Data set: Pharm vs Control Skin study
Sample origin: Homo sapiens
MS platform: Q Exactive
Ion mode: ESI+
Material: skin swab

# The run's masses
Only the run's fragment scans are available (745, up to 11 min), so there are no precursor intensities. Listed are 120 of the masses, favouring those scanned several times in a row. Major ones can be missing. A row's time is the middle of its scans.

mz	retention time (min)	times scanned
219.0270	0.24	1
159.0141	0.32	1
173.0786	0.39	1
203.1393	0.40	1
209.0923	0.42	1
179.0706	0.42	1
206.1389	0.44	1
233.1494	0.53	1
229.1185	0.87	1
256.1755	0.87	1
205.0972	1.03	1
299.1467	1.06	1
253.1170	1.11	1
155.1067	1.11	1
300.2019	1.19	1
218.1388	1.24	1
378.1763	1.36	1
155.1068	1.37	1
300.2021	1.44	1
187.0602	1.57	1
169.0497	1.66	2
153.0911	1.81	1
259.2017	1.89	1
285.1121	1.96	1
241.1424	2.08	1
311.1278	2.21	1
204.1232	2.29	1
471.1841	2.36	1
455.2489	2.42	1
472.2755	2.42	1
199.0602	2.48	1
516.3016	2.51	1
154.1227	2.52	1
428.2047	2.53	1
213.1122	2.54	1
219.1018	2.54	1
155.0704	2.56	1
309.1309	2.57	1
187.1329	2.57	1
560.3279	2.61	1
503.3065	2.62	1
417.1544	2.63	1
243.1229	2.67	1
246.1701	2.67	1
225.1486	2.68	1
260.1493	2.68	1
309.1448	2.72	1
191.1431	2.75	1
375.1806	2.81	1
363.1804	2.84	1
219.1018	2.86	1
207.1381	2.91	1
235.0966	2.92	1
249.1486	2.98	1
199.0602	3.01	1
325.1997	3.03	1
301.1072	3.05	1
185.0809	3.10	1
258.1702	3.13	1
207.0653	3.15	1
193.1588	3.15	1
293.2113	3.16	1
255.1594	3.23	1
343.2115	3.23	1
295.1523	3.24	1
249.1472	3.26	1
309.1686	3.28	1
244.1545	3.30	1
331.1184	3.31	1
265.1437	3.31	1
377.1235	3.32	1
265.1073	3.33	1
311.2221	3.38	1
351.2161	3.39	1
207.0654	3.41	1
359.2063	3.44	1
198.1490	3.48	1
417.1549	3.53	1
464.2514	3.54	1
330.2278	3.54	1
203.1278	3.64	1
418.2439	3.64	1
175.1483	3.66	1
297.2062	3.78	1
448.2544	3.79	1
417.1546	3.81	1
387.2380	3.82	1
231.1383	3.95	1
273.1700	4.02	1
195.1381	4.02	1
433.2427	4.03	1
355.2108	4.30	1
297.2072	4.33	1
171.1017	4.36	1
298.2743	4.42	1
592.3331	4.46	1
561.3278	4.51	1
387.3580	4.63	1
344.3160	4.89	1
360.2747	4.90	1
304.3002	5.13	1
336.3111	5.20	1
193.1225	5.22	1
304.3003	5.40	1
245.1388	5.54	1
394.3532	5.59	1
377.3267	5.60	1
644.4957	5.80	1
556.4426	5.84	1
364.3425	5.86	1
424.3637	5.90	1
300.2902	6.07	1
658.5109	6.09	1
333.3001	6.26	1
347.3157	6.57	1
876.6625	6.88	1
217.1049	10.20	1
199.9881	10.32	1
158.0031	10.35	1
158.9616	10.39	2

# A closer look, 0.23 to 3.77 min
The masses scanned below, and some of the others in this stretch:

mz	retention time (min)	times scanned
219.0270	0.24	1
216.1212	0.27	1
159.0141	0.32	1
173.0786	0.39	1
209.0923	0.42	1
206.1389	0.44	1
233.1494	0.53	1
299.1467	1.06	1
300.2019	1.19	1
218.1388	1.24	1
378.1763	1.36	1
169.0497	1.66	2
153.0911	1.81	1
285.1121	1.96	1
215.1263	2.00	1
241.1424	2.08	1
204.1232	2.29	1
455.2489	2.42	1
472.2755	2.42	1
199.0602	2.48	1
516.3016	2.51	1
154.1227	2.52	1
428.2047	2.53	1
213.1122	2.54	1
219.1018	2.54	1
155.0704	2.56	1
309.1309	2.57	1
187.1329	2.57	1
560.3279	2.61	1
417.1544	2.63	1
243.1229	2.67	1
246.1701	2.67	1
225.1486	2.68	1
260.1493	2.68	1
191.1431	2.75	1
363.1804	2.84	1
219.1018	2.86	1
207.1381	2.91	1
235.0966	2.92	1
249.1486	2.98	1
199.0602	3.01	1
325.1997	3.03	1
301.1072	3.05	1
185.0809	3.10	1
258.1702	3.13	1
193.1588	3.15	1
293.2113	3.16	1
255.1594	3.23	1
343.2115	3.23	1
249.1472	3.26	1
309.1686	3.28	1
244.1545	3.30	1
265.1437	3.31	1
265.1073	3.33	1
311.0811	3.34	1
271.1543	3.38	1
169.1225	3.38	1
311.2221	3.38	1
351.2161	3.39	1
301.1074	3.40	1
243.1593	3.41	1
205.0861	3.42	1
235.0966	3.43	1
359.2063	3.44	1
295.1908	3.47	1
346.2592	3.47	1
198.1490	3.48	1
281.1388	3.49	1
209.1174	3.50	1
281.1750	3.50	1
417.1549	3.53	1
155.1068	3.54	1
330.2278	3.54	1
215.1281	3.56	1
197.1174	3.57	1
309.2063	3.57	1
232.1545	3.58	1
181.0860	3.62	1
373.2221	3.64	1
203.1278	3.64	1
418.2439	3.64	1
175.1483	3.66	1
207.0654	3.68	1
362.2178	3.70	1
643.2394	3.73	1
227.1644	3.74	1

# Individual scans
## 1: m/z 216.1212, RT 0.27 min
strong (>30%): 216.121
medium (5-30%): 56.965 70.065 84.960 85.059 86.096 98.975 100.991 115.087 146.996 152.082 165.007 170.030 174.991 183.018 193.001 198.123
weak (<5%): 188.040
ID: By mass alone: 86.096 C5H12N+.

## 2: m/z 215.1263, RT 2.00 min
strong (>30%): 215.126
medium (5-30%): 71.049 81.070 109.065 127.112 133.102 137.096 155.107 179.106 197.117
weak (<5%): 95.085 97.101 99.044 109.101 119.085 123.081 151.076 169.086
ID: Likely formula C9H20O4 ([M+Na]+, ion C9H20NaO4+). Another ion of the same compound would help confirm this.
Fragment ions:
71.049: C4H7O+
81.070: C6H9+
95.085: C7H11+
97.101: C7H13+
99.044: C5H7O2+
109.065: C7H9O+
109.101: C8H13+
119.085: C9H11+
123.081: C8H11O+
127.112: C8H15O+
137.096: C9H13O+
155.107: C9H15O2+
215.126: precursor

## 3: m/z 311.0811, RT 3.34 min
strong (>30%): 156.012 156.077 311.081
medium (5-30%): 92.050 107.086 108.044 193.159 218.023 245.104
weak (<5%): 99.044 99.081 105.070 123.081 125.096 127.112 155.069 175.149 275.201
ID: [M+H]+ of C12H14N4O4S. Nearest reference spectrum Sulfadimethoxine, COc1cc(NS(=O)(=O)c2ccc(N)cc2)nc(OC)n1; the fit is partial, so an isomer is as likely. Could also be Sulfadoxine (COc1ncnc(NS(=O)(=O)c2ccc(N)cc2)c1OC). Belongs to Benzenoids / Benzene and substituted derivatives.
Fragment ions:
92.050: C6H6N+
108.044: C6H6NO+
156.012: C6H6NO2S+
156.077: C6H10N3O2+
218.023: C6H8N3O4S+ loss of C6H7N
245.104: C12H13N4O2+ loss of H2O2S
311.081: precursor

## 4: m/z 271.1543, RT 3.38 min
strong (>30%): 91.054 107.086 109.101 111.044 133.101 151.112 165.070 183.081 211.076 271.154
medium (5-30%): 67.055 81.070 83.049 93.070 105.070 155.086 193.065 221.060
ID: The ion is C14H23O5+.
Fragment ions:
67.055: C5H7+
81.070: C6H9+
83.049: C5H7O+
91.054: C7H7+
93.070: C7H9+
105.070: C8H9+
107.086: C8H11+
109.101: C8H13+
111.044: C6H7O2+
133.101: C10H13+
151.112: C10H15O+
155.086: C12H11+
183.081: C13H11O+
271.154: precursor

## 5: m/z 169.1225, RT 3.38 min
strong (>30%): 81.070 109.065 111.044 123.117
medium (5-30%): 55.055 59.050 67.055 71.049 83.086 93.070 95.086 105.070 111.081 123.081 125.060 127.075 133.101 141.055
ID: The ion is C10H17O2+.
Fragment ions:
55.055: C4H7+
59.050: C3H7O+
67.055: C5H7+
71.049: C4H7O+ loss of C6H10O
81.070: C6H9+ loss of C4H8O2
83.086: C6H11+ loss of C4H6O2
93.070: C7H9+ loss of C3H8O2
95.086: C7H11+ loss of C3H6O2
105.070: C8H9+
109.065: C7H9O+ loss of C3H8O
111.044: C6H7O2+ loss of C4H10
111.081: C7H11O+ loss of C3H6O
123.081: C8H11O+ loss of C2H6O
123.117: C9H15+ loss of CH2O2
125.060: C7H9O2+ loss of C3H8
127.075: C7H11O2+ loss of C3H6
133.101: C10H13+ loss of 2 H2O

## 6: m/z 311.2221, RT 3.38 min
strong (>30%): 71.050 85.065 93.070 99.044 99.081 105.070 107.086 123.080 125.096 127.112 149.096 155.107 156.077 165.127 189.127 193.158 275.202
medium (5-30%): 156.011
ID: The ion is C18H31O4+.
Fragment ions:
71.050: C4H7O+
85.065: C5H9O+
93.070: C7H9+
99.044: C5H7O2+
99.081: C6H11O+
105.070: C8H9+
107.086: C8H11+
123.080: C8H11O+
125.096: C8H13O+
127.112: C8H15O+
149.096: C10H13O+
155.107: C9H15O2+
165.127: C11H17O+
193.158: C13H21O+
275.202: C18H27O2+ loss of 2 H2O

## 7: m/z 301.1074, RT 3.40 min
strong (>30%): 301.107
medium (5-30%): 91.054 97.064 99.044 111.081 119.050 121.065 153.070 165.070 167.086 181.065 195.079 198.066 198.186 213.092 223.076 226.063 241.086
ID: Likely formula C17H16O5 ([M+H]+, ion C17H17O5+).
Ranked candidates for C17H16O5 [M+H]+:
0.14 COc1cc(C=Cc2cc(C=O)c(O)c(OC)c2)ccc1O
0.05 COc1cc(C=Cc2cc(C=O)cc(OC)c2O)ccc1O (in silico)
0.81 other
Fragment ions:
91.054: C7H7+
97.064: C6H9O+
99.044: C5H7O2+
111.081: C7H11O+
119.050: C8H7O+
121.065: C8H9O+
153.070: C12H9+
165.070: C13H9+
167.086: C13H11+
181.065: C13H9O+
213.092: C14H13O2+ loss of C3H4O3
223.076: C15H11O2+ loss of C2H6O3
226.063: C14H10O3+•
241.086: C15H13O3+ loss of C2H4O2
301.107: precursor

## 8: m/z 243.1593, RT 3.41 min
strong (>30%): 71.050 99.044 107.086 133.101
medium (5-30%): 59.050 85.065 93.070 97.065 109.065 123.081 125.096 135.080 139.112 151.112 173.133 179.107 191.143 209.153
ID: Likely formula C13H22O4 ([M+H]+, ion C13H23O4+).
Fragment ions:
59.050: C3H7O+
71.050: C4H7O+
85.065: C5H9O+
93.070: C7H9+
97.065: C6H9O+
99.044: C5H7O2+
107.086: C8H11+
109.065: C7H9O+
123.081: C8H11O+
125.096: C8H13O+
133.101: C10H13+
139.112: C9H15O+
151.112: C10H15O+ loss of C3H8O3
179.107: C11H15O2+

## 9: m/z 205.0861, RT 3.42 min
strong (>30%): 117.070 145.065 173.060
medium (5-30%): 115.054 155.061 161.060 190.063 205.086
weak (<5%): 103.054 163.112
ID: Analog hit: Sinapyl alcohol | COc1cc(C=CCO)cc(OC)c1O | [M+H-H2O]+ | delta +12.0000 | +C. Ion formula C12H13O3+. The scaffold is a hypothesis.
Fragment ions:
103.054: C8H7+
115.054: C9H7+ loss of C3H6O3
117.070: C9H9+ loss of C3H4O3
145.065: C10H9O+ loss of C2H4O2
161.060: C10H9O2+ loss of C2H4O
173.060: C11H9O2+ loss of CH4O
205.086: precursor

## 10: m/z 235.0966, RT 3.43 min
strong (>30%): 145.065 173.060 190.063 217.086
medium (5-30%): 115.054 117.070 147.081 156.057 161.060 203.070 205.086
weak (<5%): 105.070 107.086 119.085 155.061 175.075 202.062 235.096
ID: Likely formula C13H14O4 ([M+H]+, ion C13H15O4+).
Fragment ions:
107.086: C8H11+
115.054: C9H7+
117.070: C9H9+
145.065: C10H9O+ loss of C3H6O3
147.081: C10H11O+ loss of C3H4O3
161.060: C10H9O2+ loss of C3H6O2
173.060: C11H9O2+ loss of C2H6O2
190.063: C11H10O3+•
203.070: C12H11O3+ loss of CH4O
205.086: C12H13O3+ loss of CH2O
217.086: C13H13O3+ loss of H2O
235.096: precursor

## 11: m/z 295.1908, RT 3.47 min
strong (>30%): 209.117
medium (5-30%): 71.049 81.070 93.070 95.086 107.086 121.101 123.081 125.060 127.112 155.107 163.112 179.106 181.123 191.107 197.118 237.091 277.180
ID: The ion is C17H27O4+.
Fragment ions:
71.049: C4H7O+
81.070: C6H9+
93.070: C7H9+
95.086: C7H11+
107.086: C8H11+
121.101: C9H13+
123.081: C8H11O+
125.060: C7H9O2+
127.112: C8H15O+
155.107: C9H15O2+
163.112: C11H15O+
179.106: C11H15O2+
181.123: C11H17O2+
191.107: C12H15O2+
197.118: C11H17O3+ loss of C6H10O
209.117: C12H17O3+ loss of C5H10O
277.180: C17H25O3+ loss of H2O

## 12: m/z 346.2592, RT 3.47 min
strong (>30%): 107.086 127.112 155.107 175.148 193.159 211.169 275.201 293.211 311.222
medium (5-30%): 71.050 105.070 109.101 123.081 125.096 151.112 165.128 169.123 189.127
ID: Likely formula C18H32O5 ([M+NH4]+, ion C18H36NO5+).
Fragment ions:
71.050: C4H7O+
105.070: C8H9+
107.086: C8H11+
109.101: C8H13+
123.081: C8H11O+
125.096: C8H13O+
127.112: C8H15O+
151.112: C10H15O+
155.107: C9H15O2+
165.128: C11H17O+
169.123: C10H17O2+
175.148: C13H19+
189.127: C13H17O+
211.169: C13H23O2+
275.201: C18H27O2+
293.211: C18H29O3+ loss of 2 H2O + NH3
311.222: C18H31O4+ loss of H2O + NH3

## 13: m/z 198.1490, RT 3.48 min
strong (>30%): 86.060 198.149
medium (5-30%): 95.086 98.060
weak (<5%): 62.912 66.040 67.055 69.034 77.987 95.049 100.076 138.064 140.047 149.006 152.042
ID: The ion is C11H20NO2+. Class: Pyrrolidines.
Fragment ions:
86.060: C4H8NO+
95.086: C7H11+
98.060: C5H8NO+
100.076: C5H10NO+ loss of C6H10O
198.149: precursor

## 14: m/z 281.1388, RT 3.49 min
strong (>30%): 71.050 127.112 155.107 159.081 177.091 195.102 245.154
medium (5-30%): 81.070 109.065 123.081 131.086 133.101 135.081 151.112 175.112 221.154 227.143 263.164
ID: Likely formula C15H20O5 ([M+H]+, ion C15H21O5+).
Fragment ions:
71.050: C4H7O+
81.070: C6H9+
109.065: C7H9O+
123.081: C8H11O+
127.112: C8H15O+
131.086: C10H11+
133.101: C10H13+
135.081: C9H11O+
151.112: C10H15O+
155.107: C9H15O2+
159.081: C11H11O+
175.112: C12H15O+
177.091: C11H13O2+
195.102: C11H15O3+ loss of C4H6O2

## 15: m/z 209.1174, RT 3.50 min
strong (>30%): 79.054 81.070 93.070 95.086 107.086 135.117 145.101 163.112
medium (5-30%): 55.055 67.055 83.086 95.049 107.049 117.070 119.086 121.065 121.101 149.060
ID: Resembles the [M+H]+ spectrum of Dihydroactinidiolide (CC1(C)CCCC2(C)OC(=O)C=C12, m/z 181.1223); the precursor differs by +CO. Formula C12H16O3, [M+H]+. The link is tentative.
Fragment ions:
55.055: C4H7+
67.055: C5H7+
79.054: C6H7+
81.070: C6H9+
93.070: C7H9+
95.049: C6H7O+
95.086: C7H11+
107.049: C7H7O+
107.086: C8H11+
117.070: C9H9+ loss of C3H8O3
119.086: C9H11+ loss of C3H6O3
121.065: C8H9O+ loss of C4H8O2
121.101: C9H13+ loss of C3H4O3
135.117: C10H15+ loss of C2H2O3
145.101: C11H13+ loss of CH2O2 + H2O
149.060: C9H9O2+ loss of C3H8O
163.112: C11H15O+ loss of CH2O2

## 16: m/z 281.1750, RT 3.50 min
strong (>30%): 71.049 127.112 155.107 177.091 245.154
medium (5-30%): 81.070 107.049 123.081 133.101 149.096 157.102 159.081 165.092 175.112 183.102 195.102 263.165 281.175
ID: The ion is C16H25O4+.
Fragment ions:
71.049: C4H7O+
81.070: C6H9+
107.049: C7H7O+
123.081: C8H11O+
127.112: C8H15O+
133.101: C10H13+
149.096: C10H13O+
155.107: C9H15O2+
165.092: C10H13O2+
175.112: C12H15O+
177.091: C11H13O2+
183.102: C10H15O3+ loss of C6H10O
195.102: C11H15O3+ loss of C5H10O
245.154: C16H21O2+ loss of 2 H2O
263.165: C16H23O3+ loss of H2O
281.175: precursor

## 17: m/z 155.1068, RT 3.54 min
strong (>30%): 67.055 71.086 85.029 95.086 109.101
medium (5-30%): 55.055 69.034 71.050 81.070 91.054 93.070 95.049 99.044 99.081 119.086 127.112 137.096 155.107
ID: The ion is C9H15O2+.
Fragment ions:
55.055: C4H7+
67.055: C5H7+ loss of C4H8O2
69.034: C4H5O+ loss of C5H10O
71.050: C4H7O+ loss of C5H8O
71.086: C5H11+ loss of C4H4O2
81.070: C6H9+ loss of C3H6O2
85.029: C4H5O2+ loss of C5H10
91.054: C7H7+
93.070: C7H9+ loss of C2H6O2
95.049: C6H7O+ loss of C3H8O
95.086: C7H11+ loss of C2H4O2
99.044: C5H7O2+ loss of C4H8
99.081: C6H11O+ loss of C3H4O
109.101: C8H13+ loss of CH2O2
119.086: C9H11+ loss of 2 H2O
127.112: C8H15O+ loss of CO
137.096: C9H13O+ loss of H2O
155.107: precursor

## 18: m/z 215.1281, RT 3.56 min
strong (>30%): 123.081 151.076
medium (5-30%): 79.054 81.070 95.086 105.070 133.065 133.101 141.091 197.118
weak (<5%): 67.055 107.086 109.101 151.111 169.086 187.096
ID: The ion is C11H19O4+. Class: Fatty Acyls.
Fragment ions:
79.054: C6H7+
81.070: C6H9+
95.086: C7H11+
105.070: C8H9+
109.101: C8H13+
123.081: C8H11O+ loss of C3H8O3
133.065: C9H9O+
133.101: C10H13+
141.091: C8H13O2+ loss of C3H6O2
151.076: C9H11O2+
169.086: C9H13O3+ loss of C2H6O
197.118: C11H17O3+ loss of H2O

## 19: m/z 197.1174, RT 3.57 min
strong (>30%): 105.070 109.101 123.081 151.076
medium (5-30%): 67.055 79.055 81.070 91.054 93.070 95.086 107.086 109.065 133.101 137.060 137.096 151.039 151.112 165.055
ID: The ion is C11H17O3+.
Fragment ions:
67.055: C5H7+
79.055: C6H7+
81.070: C6H9+
91.054: C7H7+
93.070: C7H9+
95.086: C7H11+
105.070: C8H9+ loss of C3H8O3
107.086: C8H11+ loss of C3H6O3
109.065: C7H9O+ loss of C4H8O2
109.101: C8H13+ loss of C3H4O3
123.081: C8H11O+ loss of C3H6O2
133.101: C10H13+ loss of CH2O2 + H2O
137.060: C8H9O2+ loss of C3H8O
137.096: C9H13O+ loss of C2H4O2
151.076: C9H11O2+ loss of C2H6O
151.112: C10H15O+ loss of CH2O2

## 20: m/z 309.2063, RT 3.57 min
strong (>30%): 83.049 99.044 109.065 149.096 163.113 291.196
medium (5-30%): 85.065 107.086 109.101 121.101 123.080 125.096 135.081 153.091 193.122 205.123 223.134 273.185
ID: The ion is C18H29O4+.
Fragment ions:
83.049: C5H7O+
85.065: C5H9O+
99.044: C5H7O2+
107.086: C8H11+
109.065: C7H9O+
109.101: C8H13+
121.101: C9H13+
123.080: C8H11O+
125.096: C8H13O+
135.081: C9H11O+
149.096: C10H13O+
153.091: C9H13O2+
163.113: C11H15O+
193.122: C12H17O2+
205.123: C13H17O2+
223.134: C13H19O3+ loss of C5H10O
273.185: C18H25O2+ loss of 2 H2O
291.196: C18H27O3+ loss of H2O

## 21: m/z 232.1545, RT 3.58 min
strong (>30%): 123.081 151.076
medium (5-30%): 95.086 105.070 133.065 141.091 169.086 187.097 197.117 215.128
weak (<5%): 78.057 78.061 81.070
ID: The ion is C11H22NO4+.
Fragment ions:
95.086: C7H11+
105.070: C8H9+
123.081: C8H11O+
133.065: C9H9O+
141.091: C8H13O2+ loss of C3H9NO2
151.076: C9H11O2+
169.086: C9H13O3+
187.097: C9H15O4+ loss of C2H7N
197.117: C11H17O3+ loss of H2O + NH3
215.128: C11H19O4+ loss of NH3

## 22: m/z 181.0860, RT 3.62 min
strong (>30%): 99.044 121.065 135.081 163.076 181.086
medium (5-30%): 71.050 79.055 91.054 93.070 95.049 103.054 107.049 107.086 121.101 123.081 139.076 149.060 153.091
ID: The ion is C10H13O3+.
Fragment ions:
71.050: C4H7O+
79.055: C6H7+
91.054: C7H7+ loss of C3H6O3
93.070: C7H9+ loss of C3H4O3
95.049: C6H7O+ loss of C4H6O2
99.044: C5H7O2+ loss of C5H6O
103.054: C8H7+ loss of C2H6O3
107.049: C7H7O+ loss of C3H6O2
107.086: C8H11+ loss of C2H2O3
121.065: C8H9O+ loss of C2H4O2
123.081: C8H11O+ loss of C2H2O2
135.081: C9H11O+ loss of CH2O2
139.076: C8H11O2+ loss of C2H2O
149.060: C9H9O2+ loss of CH4O
153.091: C9H13O2+ loss of CO
163.076: C10H11O2+ loss of H2O
181.086: precursor

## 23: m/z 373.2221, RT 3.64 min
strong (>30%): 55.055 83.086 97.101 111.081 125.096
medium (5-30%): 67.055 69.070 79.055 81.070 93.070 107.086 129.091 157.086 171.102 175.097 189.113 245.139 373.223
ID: Ion formula probably C19H33O7+.
Fragment ions:
55.055: C4H7+
67.055: C5H7+
69.070: C5H9+
79.055: C6H7+
81.070: C6H9+
83.086: C6H11+
93.070: C7H9+
97.101: C7H13+
107.086: C8H11+
111.081: C7H11O+
125.096: C8H13O+
129.091: C7H13O2+
157.086: C8H13O3+
171.102: C9H15O3+
175.097: C8H15O4+
189.113: C9H17O4+
245.139: C12H21O5+
373.223: precursor

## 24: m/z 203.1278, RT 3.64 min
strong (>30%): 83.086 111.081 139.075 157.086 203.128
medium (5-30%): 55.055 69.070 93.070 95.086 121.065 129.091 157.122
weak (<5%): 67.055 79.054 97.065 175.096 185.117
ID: The ion is C10H19O4+. Class: Fatty Acyls.
Fragment ions:
55.055: C4H7+
69.070: C5H9+
83.086: C6H11+
93.070: C7H9+
95.086: C7H11+
111.081: C7H11O+ loss of C3H8O3
121.065: C8H9O+
129.091: C7H13O2+ loss of C3H6O2
139.075: C8H11O2+
157.086: C8H13O3+ loss of C2H6O
157.122: C9H17O2+ loss of CH2O2
175.096: C8H15O4+ loss of C2H4
203.128: precursor

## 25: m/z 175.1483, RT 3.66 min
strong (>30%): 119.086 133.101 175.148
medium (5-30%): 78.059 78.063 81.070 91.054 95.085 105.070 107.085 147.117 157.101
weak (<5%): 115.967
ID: The ion is C13H19+.
Fragment ions:
81.070: C6H9+ loss of C7H10
91.054: C7H7+ loss of C6H12
95.085: C7H11+ loss of C6H8
105.070: C8H9+ loss of C5H10
107.085: C8H11+ loss of C5H8
119.086: C9H11+ loss of C4H8
133.101: C10H13+ loss of C3H6
147.117: C11H15+ loss of C2H4
175.148: precursor

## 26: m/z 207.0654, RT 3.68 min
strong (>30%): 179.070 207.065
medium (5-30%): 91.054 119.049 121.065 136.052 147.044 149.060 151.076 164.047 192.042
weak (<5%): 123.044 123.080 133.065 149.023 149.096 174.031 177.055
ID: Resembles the [M+H-H2O]+ spectrum of 3,4-Dimethoxycinnamic acid (COc1ccc(C=CC(=O)O)cc1OC, m/z 191.0703); the precursor differs by +O. That gives C11H11O4+. The scaffold is a hypothesis.
Fragment ions:
91.054: C7H7+
119.049: C8H7O+ loss of C3H4O3
121.065: C8H9O+ loss of C3H2O3
123.044: C7H7O2+ loss of C4H4O2
133.065: C9H9O+ loss of C2H2O3
136.052: C8H8O2+•
147.044: C9H7O2+ loss of C2H4O2
149.023: C8H5O3+ loss of C3H6O
149.060: C9H9O2+ loss of C2H2O2
151.076: C9H11O2+ loss of C2O2
164.047: C9H8O3+•
177.055: C10H9O3+ loss of CH2O
179.070: C10H11O3+ loss of CO
192.042: C10H8O4+•
207.065: precursor

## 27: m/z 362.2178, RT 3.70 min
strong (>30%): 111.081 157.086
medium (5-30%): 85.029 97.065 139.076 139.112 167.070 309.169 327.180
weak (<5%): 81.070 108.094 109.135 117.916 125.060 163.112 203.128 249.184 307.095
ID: Likely formula C17H28O7 ([M+NH4]+, ion C17H32NO7+).
Ranked candidates for C17H28O7 [M+NH4]+:
0.28 Monic acid A, CC(=CC(=O)O)CC1OCC(CC2OC2C(C)C(C)O)C(O)C1O
0.72 other
Fragment ions:
85.029: C4H5O2+
97.065: C6H9O+
111.081: C7H11O+
125.060: C7H9O2+
139.076: C8H11O2+
139.112: C9H15O+
157.086: C8H13O3+
167.070: C9H11O3+
309.169: C17H25O5+ loss of 2 H2O + NH3
327.180: C17H27O6+ loss of H2O + NH3

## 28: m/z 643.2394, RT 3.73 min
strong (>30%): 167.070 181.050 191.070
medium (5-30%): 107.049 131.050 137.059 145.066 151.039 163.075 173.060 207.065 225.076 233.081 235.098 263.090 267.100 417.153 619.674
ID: Level 2: HDPP-syringaresinol | C33H38O13 | [M+H]+ | COc1cc(C(=O)C(CO)Oc2c(OC)cc(C3OCC4C(c5cc(OC)c(O)c(OC)c5)OCC34)cc2OC)cc(OC)c1O.
Fragment ions:
107.049: C7H7O+
131.050: C9H7O+
137.059: C8H9O2+
145.066: C10H9O+
151.039: C8H7O3+
163.075: C10H11O2+
167.070: C9H11O3+
173.060: C11H9O2+
181.050: C9H9O4+
191.070: C11H11O3+
207.065: C11H11O4+
225.076: C11H13O5+
233.081: C13H13O4+
235.098: C13H15O4+

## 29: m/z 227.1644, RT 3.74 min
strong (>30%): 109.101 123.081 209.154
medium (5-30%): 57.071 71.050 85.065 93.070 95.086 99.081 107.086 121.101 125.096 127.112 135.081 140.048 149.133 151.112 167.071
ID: The ion is C13H23O3+.
Fragment ions:
57.071: C4H9+
71.050: C4H7O+
85.065: C5H9O+
93.070: C7H9+
95.086: C7H11+
99.081: C6H11O+
107.086: C8H11+
109.101: C8H13+
121.101: C9H13+
123.081: C8H11O+
125.096: C8H13O+
127.112: C8H15O+
149.133: C11H17+ loss of C2H6O3
151.112: C10H15O+ loss of C3H8O2
209.154: C13H21O2+ loss of H2O

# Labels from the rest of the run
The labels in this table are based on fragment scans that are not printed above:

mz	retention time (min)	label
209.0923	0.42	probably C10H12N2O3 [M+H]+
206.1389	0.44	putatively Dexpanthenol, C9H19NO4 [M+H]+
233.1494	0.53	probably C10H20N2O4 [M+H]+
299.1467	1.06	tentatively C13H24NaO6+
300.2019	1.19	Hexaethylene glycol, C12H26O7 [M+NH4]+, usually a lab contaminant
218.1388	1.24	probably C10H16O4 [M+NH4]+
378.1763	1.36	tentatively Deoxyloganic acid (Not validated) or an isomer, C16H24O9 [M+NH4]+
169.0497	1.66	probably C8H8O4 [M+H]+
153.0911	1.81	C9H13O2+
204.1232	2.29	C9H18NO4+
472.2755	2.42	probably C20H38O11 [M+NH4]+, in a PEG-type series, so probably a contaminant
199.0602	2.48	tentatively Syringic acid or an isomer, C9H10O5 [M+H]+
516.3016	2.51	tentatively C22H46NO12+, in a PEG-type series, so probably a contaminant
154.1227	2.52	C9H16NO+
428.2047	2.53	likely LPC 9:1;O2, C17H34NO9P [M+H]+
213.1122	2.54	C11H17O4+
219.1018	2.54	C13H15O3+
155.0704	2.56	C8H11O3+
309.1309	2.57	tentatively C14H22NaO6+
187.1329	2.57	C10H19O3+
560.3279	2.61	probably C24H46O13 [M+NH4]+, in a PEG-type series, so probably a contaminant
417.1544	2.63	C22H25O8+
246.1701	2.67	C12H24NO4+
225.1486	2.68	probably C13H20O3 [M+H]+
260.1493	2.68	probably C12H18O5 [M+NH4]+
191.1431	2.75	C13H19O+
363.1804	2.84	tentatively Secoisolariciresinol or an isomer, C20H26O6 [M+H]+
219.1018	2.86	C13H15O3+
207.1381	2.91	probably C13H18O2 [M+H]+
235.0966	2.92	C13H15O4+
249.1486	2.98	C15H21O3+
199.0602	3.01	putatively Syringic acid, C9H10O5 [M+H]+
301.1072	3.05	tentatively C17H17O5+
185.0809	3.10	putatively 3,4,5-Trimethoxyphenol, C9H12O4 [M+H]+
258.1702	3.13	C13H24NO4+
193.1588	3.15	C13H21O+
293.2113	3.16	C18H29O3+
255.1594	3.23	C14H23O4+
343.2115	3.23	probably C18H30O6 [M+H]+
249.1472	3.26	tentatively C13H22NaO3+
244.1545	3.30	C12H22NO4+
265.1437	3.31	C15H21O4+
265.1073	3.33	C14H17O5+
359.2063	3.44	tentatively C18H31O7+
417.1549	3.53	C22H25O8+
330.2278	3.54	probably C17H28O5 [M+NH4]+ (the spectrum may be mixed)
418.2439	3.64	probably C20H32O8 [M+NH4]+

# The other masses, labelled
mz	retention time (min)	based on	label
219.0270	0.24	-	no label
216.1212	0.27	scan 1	no label
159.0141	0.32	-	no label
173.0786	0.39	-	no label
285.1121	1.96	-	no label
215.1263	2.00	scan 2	probably C9H20O4 [M+Na]+
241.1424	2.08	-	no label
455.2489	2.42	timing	probably [M+H]+ of the molecule that gives 472.2755 (C20H38O11), in a PEG-type series, so probably a contaminant
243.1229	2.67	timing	probably [M+H]+ of the molecule that gives 260.1493 (C12H18O5)
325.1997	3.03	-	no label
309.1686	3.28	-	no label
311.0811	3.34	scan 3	tentatively Sulfadimethoxine or an isomer, C12H14N4O4S [M+H]+, often an added standard
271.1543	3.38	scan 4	C14H23O5+
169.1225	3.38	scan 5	C10H17O2+
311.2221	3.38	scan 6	C18H31O4+
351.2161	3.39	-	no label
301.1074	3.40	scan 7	probably C17H16O5 [M+H]+
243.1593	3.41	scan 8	probably C13H22O4 [M+H]+
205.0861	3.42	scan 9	C12H13O3+
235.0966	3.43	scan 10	probably C13H14O4 [M+H]+
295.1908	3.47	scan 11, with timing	probably [M+H-H2O]+ of the molecule that gives 330.2278 (C17H28O5)
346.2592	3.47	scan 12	probably C18H32O5 [M+NH4]+
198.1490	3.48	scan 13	C11H20NO2+
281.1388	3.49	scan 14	probably C15H20O5 [M+H]+
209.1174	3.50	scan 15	probably C12H16O3 [M+H]+
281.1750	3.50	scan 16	C16H25O4+
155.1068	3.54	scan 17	C9H15O2+
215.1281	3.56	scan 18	C11H19O4+
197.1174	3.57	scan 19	C11H17O3+
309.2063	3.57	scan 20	C18H29O4+
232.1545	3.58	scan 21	C11H22NO4+
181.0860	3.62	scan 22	C10H13O3+
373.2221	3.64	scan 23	tentatively C19H33O7+
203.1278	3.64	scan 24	C10H19O4+
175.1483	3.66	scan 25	C13H19+
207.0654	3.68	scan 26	C11H11O4+
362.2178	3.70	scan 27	probably C17H28O7 [M+NH4]+
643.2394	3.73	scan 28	putatively HDPP-syringaresinol, C33H38O13 [M+H]+
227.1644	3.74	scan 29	C13H23O3+

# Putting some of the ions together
- At 2.42 min, 2 masses probably come from one molecule, C20H38O11, in a PEG-type series, so probably a contaminant: 472.2755 [M+NH4]+ and 455.2489 [M+H]+.
- At 2.68 min, 2 masses probably come from one molecule, C12H18O5: 260.1493 [M+NH4]+ and 243.1229 [M+H]+.
- At 3.54 min, 2 masses probably come from one molecule, C17H28O5: 330.2278 [M+NH4]+ and 295.1908 [M+H-H2O]+.